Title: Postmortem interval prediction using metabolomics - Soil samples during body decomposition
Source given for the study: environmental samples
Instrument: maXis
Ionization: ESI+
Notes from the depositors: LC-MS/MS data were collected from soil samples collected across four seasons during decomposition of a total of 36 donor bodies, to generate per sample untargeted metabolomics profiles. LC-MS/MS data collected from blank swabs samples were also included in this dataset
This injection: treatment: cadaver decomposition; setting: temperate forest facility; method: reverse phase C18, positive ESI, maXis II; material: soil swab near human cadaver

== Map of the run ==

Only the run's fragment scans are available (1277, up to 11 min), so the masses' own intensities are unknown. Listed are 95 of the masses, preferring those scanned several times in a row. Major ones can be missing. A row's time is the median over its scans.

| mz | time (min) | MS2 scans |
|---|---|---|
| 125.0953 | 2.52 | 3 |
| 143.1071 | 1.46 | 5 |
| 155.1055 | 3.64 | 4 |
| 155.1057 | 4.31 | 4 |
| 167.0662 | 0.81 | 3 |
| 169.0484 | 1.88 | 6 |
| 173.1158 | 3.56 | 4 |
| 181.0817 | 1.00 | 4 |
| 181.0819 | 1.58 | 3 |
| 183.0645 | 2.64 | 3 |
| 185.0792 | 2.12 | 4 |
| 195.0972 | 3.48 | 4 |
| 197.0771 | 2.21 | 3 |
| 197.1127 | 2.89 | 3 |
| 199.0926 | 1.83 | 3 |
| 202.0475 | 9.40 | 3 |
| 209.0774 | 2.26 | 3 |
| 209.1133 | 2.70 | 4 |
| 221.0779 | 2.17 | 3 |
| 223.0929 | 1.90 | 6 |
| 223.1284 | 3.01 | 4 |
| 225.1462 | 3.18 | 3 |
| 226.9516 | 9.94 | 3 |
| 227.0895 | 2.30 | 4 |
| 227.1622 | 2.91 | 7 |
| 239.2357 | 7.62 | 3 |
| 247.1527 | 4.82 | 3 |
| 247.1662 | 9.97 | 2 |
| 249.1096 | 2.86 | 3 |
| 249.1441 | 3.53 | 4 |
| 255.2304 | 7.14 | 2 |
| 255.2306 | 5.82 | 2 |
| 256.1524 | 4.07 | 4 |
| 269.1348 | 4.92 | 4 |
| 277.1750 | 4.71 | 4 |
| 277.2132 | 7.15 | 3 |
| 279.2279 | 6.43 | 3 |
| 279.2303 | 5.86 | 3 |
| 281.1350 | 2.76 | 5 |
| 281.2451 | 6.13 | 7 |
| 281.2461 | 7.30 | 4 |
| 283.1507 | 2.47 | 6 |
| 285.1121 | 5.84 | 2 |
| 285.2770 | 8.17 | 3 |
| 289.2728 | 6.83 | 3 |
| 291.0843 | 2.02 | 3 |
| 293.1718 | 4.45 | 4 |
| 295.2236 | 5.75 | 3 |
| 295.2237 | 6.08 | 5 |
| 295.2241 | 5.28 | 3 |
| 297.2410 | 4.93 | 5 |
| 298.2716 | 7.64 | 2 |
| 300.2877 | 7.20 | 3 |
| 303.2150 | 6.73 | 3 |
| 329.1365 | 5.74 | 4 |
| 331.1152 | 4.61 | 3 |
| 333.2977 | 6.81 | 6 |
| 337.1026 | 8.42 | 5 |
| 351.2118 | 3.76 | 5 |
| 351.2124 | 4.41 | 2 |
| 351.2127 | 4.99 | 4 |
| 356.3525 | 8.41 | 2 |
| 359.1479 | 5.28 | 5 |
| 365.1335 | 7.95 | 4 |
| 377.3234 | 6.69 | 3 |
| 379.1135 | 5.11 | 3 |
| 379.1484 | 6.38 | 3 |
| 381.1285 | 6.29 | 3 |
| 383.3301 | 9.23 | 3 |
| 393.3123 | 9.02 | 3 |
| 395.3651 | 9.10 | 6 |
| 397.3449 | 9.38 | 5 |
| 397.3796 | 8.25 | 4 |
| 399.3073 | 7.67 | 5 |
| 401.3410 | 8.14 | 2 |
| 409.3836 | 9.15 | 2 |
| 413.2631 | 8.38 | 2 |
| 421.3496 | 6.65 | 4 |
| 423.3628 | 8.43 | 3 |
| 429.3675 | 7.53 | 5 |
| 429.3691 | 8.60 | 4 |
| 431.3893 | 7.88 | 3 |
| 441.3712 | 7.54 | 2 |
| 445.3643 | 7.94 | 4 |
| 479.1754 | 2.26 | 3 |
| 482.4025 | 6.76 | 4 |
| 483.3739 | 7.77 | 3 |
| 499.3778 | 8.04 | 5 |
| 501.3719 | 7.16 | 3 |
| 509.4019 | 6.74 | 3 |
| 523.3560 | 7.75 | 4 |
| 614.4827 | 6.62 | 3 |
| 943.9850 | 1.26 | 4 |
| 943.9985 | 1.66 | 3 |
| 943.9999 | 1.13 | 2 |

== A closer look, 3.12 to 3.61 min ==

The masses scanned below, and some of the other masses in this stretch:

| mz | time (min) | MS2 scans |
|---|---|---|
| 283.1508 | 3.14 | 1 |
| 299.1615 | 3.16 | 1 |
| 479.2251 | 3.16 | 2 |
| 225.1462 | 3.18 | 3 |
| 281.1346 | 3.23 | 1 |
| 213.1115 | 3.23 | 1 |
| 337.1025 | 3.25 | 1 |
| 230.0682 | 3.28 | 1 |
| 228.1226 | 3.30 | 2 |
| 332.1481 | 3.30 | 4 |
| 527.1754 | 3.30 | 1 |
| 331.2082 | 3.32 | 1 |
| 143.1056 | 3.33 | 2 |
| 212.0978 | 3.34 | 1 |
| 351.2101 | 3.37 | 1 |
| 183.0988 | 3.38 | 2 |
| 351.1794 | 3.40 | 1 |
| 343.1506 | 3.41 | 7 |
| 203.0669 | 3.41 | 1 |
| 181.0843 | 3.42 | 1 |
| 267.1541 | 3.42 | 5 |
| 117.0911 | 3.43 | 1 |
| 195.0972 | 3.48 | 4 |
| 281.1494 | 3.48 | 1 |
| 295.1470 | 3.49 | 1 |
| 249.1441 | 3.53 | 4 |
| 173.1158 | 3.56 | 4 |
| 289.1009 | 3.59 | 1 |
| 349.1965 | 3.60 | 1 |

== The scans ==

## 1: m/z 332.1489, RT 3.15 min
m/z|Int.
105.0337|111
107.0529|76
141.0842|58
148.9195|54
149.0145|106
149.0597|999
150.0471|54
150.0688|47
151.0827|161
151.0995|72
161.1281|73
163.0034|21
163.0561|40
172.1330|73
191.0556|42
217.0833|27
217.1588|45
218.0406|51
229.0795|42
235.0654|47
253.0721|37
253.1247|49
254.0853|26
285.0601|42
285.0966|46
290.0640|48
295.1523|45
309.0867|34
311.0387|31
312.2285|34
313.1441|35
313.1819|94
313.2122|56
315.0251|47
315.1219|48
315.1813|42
Tentative composition C18H22NO5+. Confidence 0.59.
Annotated peaks: 105.0337: C7H5O+; 149.0597: C9H9O2+; 217.1588: C15H21O+; 253.1247: C17H17O2+; 315.1219: C18H19O5+

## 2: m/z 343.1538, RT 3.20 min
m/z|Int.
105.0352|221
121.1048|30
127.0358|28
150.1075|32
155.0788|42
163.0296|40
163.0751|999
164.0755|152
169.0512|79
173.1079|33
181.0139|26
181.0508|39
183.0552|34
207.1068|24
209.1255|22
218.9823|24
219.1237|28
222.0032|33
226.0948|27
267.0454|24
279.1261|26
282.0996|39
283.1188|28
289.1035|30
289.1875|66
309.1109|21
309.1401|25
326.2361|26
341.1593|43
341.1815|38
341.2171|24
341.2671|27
Tentatively Di(propylene glycol) dibenzoate, CC(COCC(C)OC(=O)c1ccccc1)OC(=O)c1ccccc1 (C20H22O5, [M+H]+). This scan alone may not settle the call. Confidence 0.56.
Annotated peaks: 105.0352: C7H5O+; 163.0751: C10H11O2+; 169.0512: C8H9O4+
Ranked candidates for C20H22O5 [M+H]+: Di(propylene glycol) dibenzoate, CC(COCC(C)OC(=O)c1ccccc1)OC(=O)c1ccccc1 (56%); 2-(2-benzoyloxypropoxy)propyl benzoate, CC(COC(=O)c1ccccc1)OCC(C)OC(=O)c1ccccc1 (7%); 3-(3-benzoyloxypropoxy)propyl benzoate, O=C(OCCCOCCCOC(=O)c1ccccc1)c1ccccc1 (6%); not listed (31%)

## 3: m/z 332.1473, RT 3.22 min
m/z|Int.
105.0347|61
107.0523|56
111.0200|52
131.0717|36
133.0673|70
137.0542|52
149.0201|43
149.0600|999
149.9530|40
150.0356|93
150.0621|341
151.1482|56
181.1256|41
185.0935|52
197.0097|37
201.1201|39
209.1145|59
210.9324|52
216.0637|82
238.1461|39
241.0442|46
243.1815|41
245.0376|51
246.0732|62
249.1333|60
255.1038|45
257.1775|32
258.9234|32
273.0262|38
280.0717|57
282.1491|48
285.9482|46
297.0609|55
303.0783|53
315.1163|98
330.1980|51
Tentative composition C18H22NO5+. Confidence 0.58.
Annotated peaks: 105.0347: C7H5O+; 149.0600: C9H9O2+; 216.0637: C12H10NO3+; 246.0732: C13H12NO4+; 255.1038: C16H15O3+

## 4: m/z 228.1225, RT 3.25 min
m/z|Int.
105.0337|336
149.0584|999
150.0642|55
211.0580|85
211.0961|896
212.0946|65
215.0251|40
[M+NH4]+ of C11H14O4, probably 2-(2-Hydroxyethoxy)ethyl benzoate, O=C(OCCOCCO)c1ccccc1. Confidence 0.79. Class: Benzene and substituted derivatives.
Annotated peaks: 105.0337: C7H5O+ benzoyl; 149.0584: C9H9O2+; 211.0961: C11H15O4+
Ranked candidates for C11H14O4 [M+NH4]+: 2-(2-Hydroxyethoxy)ethyl benzoate, O=C(OCCOCCO)c1ccccc1 (79%); not listed (21%)

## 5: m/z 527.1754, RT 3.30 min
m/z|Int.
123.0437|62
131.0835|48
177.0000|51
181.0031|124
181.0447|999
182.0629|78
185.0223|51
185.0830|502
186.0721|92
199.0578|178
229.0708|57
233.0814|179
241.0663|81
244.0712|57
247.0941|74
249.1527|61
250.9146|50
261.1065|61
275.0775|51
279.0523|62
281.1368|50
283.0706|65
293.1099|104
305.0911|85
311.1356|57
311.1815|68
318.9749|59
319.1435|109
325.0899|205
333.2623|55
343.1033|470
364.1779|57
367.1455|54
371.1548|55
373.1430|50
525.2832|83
Tentative composition C24H31O13+. This scan alone may not settle the call. Much of the strong signal is not assigned to this ion.

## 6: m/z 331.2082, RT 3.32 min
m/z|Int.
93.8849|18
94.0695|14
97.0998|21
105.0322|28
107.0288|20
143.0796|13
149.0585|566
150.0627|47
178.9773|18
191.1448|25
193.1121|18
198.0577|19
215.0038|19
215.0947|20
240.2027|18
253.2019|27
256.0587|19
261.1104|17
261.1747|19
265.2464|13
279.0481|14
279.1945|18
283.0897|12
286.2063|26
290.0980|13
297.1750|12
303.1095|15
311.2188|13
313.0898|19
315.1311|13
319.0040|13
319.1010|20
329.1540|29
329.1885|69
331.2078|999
Ion formula C15H32NaO6+; adduct and structure open. This ion alone may not settle the call.

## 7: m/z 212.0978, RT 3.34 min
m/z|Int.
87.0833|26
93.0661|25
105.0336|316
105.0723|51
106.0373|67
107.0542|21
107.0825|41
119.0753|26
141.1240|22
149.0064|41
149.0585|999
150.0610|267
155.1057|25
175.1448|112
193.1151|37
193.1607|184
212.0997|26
Tentatively 2-(2-Hydroxyethoxy)ethyl benzoate, O=C(OCCOCCO)c1ccccc1 (C11H14O4, [M+H]+). What was isolated is the M+1 isotope of that ion. Confidence 0.67.

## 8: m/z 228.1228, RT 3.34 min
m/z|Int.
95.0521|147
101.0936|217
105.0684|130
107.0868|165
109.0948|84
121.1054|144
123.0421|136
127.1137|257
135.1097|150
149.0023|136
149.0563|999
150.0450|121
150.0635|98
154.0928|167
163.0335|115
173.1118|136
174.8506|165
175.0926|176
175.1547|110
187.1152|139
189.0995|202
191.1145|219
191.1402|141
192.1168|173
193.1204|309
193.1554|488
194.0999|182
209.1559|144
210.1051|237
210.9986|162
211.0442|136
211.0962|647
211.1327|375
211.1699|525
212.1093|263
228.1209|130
Ion formula C11H18NO4+; adduct and structure open. This scan alone may not settle the call. Much of the strong signal is not assigned to this ion.

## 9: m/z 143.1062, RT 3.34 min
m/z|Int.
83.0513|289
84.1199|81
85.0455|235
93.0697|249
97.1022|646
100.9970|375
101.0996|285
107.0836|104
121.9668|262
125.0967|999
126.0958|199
Neutral losses: H2O to 125.0967, CH2O2 to 97.1022. Fragments with one fitting formula: 97.1022 C7H13+. No formula scored well. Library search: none.

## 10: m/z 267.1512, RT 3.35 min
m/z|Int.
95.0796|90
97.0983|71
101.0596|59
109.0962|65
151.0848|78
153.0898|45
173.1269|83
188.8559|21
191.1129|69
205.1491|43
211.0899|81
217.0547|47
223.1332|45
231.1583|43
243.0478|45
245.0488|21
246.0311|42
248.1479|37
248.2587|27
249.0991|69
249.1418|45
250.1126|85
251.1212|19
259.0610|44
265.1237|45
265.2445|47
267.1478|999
Neutral losses: H2O to 249.1418, C4H8 to 211.0899. No formula scored well. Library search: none.

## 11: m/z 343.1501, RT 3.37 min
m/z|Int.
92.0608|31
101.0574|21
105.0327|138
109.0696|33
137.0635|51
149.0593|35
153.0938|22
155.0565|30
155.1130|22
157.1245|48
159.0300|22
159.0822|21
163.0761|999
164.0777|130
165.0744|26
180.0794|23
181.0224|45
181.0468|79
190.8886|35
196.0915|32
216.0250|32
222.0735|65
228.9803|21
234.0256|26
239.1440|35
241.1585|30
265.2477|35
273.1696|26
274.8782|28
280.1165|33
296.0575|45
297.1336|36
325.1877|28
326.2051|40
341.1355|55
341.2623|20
[M+H]+ of C20H22O5; probably Di(propylene glycol) dibenzoate, CC(COCC(C)OC(=O)c1ccccc1)OC(=O)c1ccccc1 or a near isomer. Confidence 0.74.
Annotated peaks: 105.0327: C7H5O+; 163.0761: C10H11O2+
Ranked candidates for C20H22O5 [M+H]+: Di(propylene glycol) dibenzoate, CC(COCC(C)OC(=O)c1ccccc1)OC(=O)c1ccccc1 (43%); 2-(2-benzoyloxypropoxy)propyl benzoate, CC(COC(=O)c1ccccc1)OCC(C)OC(=O)c1ccccc1 (4%); not listed (53%)

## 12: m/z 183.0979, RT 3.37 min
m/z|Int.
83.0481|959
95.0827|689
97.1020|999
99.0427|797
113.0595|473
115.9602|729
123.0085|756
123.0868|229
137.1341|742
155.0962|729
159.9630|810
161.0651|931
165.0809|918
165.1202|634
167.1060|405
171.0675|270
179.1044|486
Fragments with one fitting formula: 97.1020 C7H13+. No formula scored well. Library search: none.

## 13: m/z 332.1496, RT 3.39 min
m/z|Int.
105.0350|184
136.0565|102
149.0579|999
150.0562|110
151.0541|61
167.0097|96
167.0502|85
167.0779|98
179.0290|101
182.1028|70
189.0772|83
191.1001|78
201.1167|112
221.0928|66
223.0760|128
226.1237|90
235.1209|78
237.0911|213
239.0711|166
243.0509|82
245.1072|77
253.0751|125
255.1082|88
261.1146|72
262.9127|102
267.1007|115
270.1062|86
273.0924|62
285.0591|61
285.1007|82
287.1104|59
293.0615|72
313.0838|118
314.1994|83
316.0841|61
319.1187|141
Tentative composition C18H22NO5+. Confidence 0.54.
Annotated peaks: 105.0350: C7H5O+; 149.0579: C9H9O2+; 150.0562: C8H8NO2+; 151.0541: C12H7+; 167.0502: C12H7O+; 182.1028: C6H16NO5+; 189.0772: C8H13O5+; 223.0760: C15H11O2+; 226.1237: C15H16NO+; 237.0911: C16H13O2+; 239.0711: C15H11O3+; 267.1007: C17H15O3+
Ranked candidates for C18H18O5 [M+NH4]+: Diethylene glycol dibenzoate, O=C(OCCOCCOC(=O)c1ccccc1)c1ccccc1 (19%); not listed (81%)

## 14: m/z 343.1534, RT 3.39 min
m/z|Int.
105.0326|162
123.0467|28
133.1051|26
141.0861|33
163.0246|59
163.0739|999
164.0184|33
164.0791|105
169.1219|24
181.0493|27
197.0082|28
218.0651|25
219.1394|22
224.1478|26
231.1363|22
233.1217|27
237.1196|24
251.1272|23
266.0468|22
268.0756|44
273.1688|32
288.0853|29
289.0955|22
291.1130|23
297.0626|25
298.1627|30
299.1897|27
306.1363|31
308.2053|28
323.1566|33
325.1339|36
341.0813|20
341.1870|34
Tentatively Di(propylene glycol) dibenzoate, CC(COCC(C)OC(=O)c1ccccc1)OC(=O)c1ccccc1 (C20H22O5, [M+H]+). This scan alone may not settle the call. Confidence 0.58.
Annotated peaks: 105.0326: C7H5O+; 163.0739: C10H11O2+
Ranked candidates for C20H22O5 [M+H]+: Di(propylene glycol) dibenzoate, CC(COCC(C)OC(=O)c1ccccc1)OC(=O)c1ccccc1 (58%); 2-(2-benzoyloxypropoxy)propyl benzoate, CC(COC(=O)c1ccccc1)OCC(C)OC(=O)c1ccccc1 (6%); not listed (36%)

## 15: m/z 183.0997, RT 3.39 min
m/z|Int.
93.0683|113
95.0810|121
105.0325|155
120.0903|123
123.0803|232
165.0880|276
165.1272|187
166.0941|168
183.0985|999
Ion formula C6H11N6O+; adduct and structure open. This scan alone may not settle the call.

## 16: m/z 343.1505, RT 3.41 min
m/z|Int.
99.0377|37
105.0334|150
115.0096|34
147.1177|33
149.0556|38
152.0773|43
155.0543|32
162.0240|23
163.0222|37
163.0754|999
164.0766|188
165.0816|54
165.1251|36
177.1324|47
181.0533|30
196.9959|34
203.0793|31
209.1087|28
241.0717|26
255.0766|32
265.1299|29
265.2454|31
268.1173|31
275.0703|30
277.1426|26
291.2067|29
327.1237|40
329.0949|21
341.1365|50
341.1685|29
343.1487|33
Tentatively Di(propylene glycol) dibenzoate, CC(COCC(C)OC(=O)c1ccccc1)OC(=O)c1ccccc1 or a related isomer (C20H22O5, [M+H]+). This scan alone may not settle the call. Confidence 0.69.
Annotated peaks: 105.0334: C7H5O+; 163.0754: C10H11O2+; 327.1237: C19H19O5+
Ranked candidates for C20H22O5 [M+H]+: Di(propylene glycol) dibenzoate, CC(COCC(C)OC(=O)c1ccccc1)OC(=O)c1ccccc1 (40%); 2-(2-benzoyloxypropoxy)propyl benzoate, CC(COC(=O)c1ccccc1)OCC(C)OC(=O)c1ccccc1 (3%); not listed (57%)

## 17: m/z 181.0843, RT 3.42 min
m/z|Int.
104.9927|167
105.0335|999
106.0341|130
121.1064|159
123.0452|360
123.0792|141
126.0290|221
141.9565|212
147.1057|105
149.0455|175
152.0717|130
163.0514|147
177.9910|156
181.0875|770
Ion formula C10H13O3+; adduct and structure open. This scan alone may not settle the call.

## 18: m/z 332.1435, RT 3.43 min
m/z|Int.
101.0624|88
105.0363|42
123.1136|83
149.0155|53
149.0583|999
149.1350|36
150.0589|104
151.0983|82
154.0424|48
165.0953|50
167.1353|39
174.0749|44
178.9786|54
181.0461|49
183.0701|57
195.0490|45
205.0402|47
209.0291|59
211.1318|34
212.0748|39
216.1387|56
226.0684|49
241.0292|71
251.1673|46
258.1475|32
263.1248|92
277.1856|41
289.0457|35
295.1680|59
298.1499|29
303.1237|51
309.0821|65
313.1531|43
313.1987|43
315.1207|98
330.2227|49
Ranked ion formulas (unconfirmed): C14H26N3O2S2+ 0.11. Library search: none.

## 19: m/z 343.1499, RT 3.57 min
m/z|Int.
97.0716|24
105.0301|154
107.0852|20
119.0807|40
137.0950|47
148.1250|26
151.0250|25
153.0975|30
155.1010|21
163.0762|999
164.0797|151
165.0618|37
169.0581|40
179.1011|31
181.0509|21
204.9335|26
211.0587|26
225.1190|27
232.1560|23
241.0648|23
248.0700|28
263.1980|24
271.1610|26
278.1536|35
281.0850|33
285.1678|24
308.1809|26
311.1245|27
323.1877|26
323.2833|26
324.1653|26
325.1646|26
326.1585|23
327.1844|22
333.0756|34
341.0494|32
Tentatively Di(propylene glycol) dibenzoate, CC(COCC(C)OC(=O)c1ccccc1)OC(=O)c1ccccc1 (C20H22O5, [M+H]+). Confidence 0.56. Class: Benzene and substituted derivatives. This scan alone may not settle the call.
Annotated peaks: 137.0950: C9H13O+; 163.0762: C10H11O2+
Ranked candidates for C20H22O5 [M+H]+: Di(propylene glycol) dibenzoate, CC(COCC(C)OC(=O)c1ccccc1)OC(=O)c1ccccc1 (56%); 2-(2-benzoyloxypropoxy)propyl benzoate, CC(COC(=O)c1ccccc1)OCC(C)OC(=O)c1ccccc1 (10%); 3-(3-benzoyloxypropoxy)propyl benzoate, O=C(OCCCOCCCOC(=O)c1ccccc1)c1ccccc1 (9%); 2-(1-benzoyloxypropan-2-yloxy)propyl benzoate, CC(COC(=O)c1ccccc1)OC(C)COC(=O)c1ccccc1 (8%); not listed (17%)

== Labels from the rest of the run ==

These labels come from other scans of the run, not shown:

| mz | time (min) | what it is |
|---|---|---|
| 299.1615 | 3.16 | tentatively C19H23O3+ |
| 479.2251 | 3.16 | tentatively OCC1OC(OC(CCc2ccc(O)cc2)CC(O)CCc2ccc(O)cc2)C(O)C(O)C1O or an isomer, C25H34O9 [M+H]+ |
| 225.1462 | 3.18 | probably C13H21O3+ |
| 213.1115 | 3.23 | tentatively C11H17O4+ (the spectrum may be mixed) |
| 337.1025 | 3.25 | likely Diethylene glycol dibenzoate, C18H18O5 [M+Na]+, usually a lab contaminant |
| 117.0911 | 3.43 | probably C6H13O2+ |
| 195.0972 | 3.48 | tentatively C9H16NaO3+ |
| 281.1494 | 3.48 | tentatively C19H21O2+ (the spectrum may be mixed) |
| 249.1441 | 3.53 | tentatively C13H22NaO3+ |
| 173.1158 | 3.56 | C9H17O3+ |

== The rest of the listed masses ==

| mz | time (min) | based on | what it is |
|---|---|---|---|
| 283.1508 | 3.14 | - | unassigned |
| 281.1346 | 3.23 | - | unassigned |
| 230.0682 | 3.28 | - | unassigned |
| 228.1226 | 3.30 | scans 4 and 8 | likely 2-(2-Hydroxyethoxy)ethyl benzoate, C11H14O4 [M+NH4]+, usually a lab contaminant |
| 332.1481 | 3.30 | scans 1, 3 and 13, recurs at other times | tentatively C18H22NO5+ (perhaps background, or a peak's tail) |
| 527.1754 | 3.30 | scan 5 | tentatively C24H31O13+ (the spectrum may be mixed) |
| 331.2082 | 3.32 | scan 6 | probably C15H32NaO6+ |
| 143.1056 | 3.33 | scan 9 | unassigned |
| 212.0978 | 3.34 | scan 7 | perhaps an isotope peak of C11H15O4+ |
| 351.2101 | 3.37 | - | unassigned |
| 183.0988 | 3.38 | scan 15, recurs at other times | probably C6H11N6O+ (perhaps background, or a peak's tail) |
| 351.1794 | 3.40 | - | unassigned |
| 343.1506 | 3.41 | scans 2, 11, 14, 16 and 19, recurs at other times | likely Di(propylene glycol) dibenzoate or an isomer, C20H22O5 [M+H]+, usually a lab contaminant (perhaps background, or a peak's tail) |
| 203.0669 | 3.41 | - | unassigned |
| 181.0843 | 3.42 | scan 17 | probably C10H13O3+ |
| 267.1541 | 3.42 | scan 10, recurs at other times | unassigned (perhaps background, or a peak's tail) |
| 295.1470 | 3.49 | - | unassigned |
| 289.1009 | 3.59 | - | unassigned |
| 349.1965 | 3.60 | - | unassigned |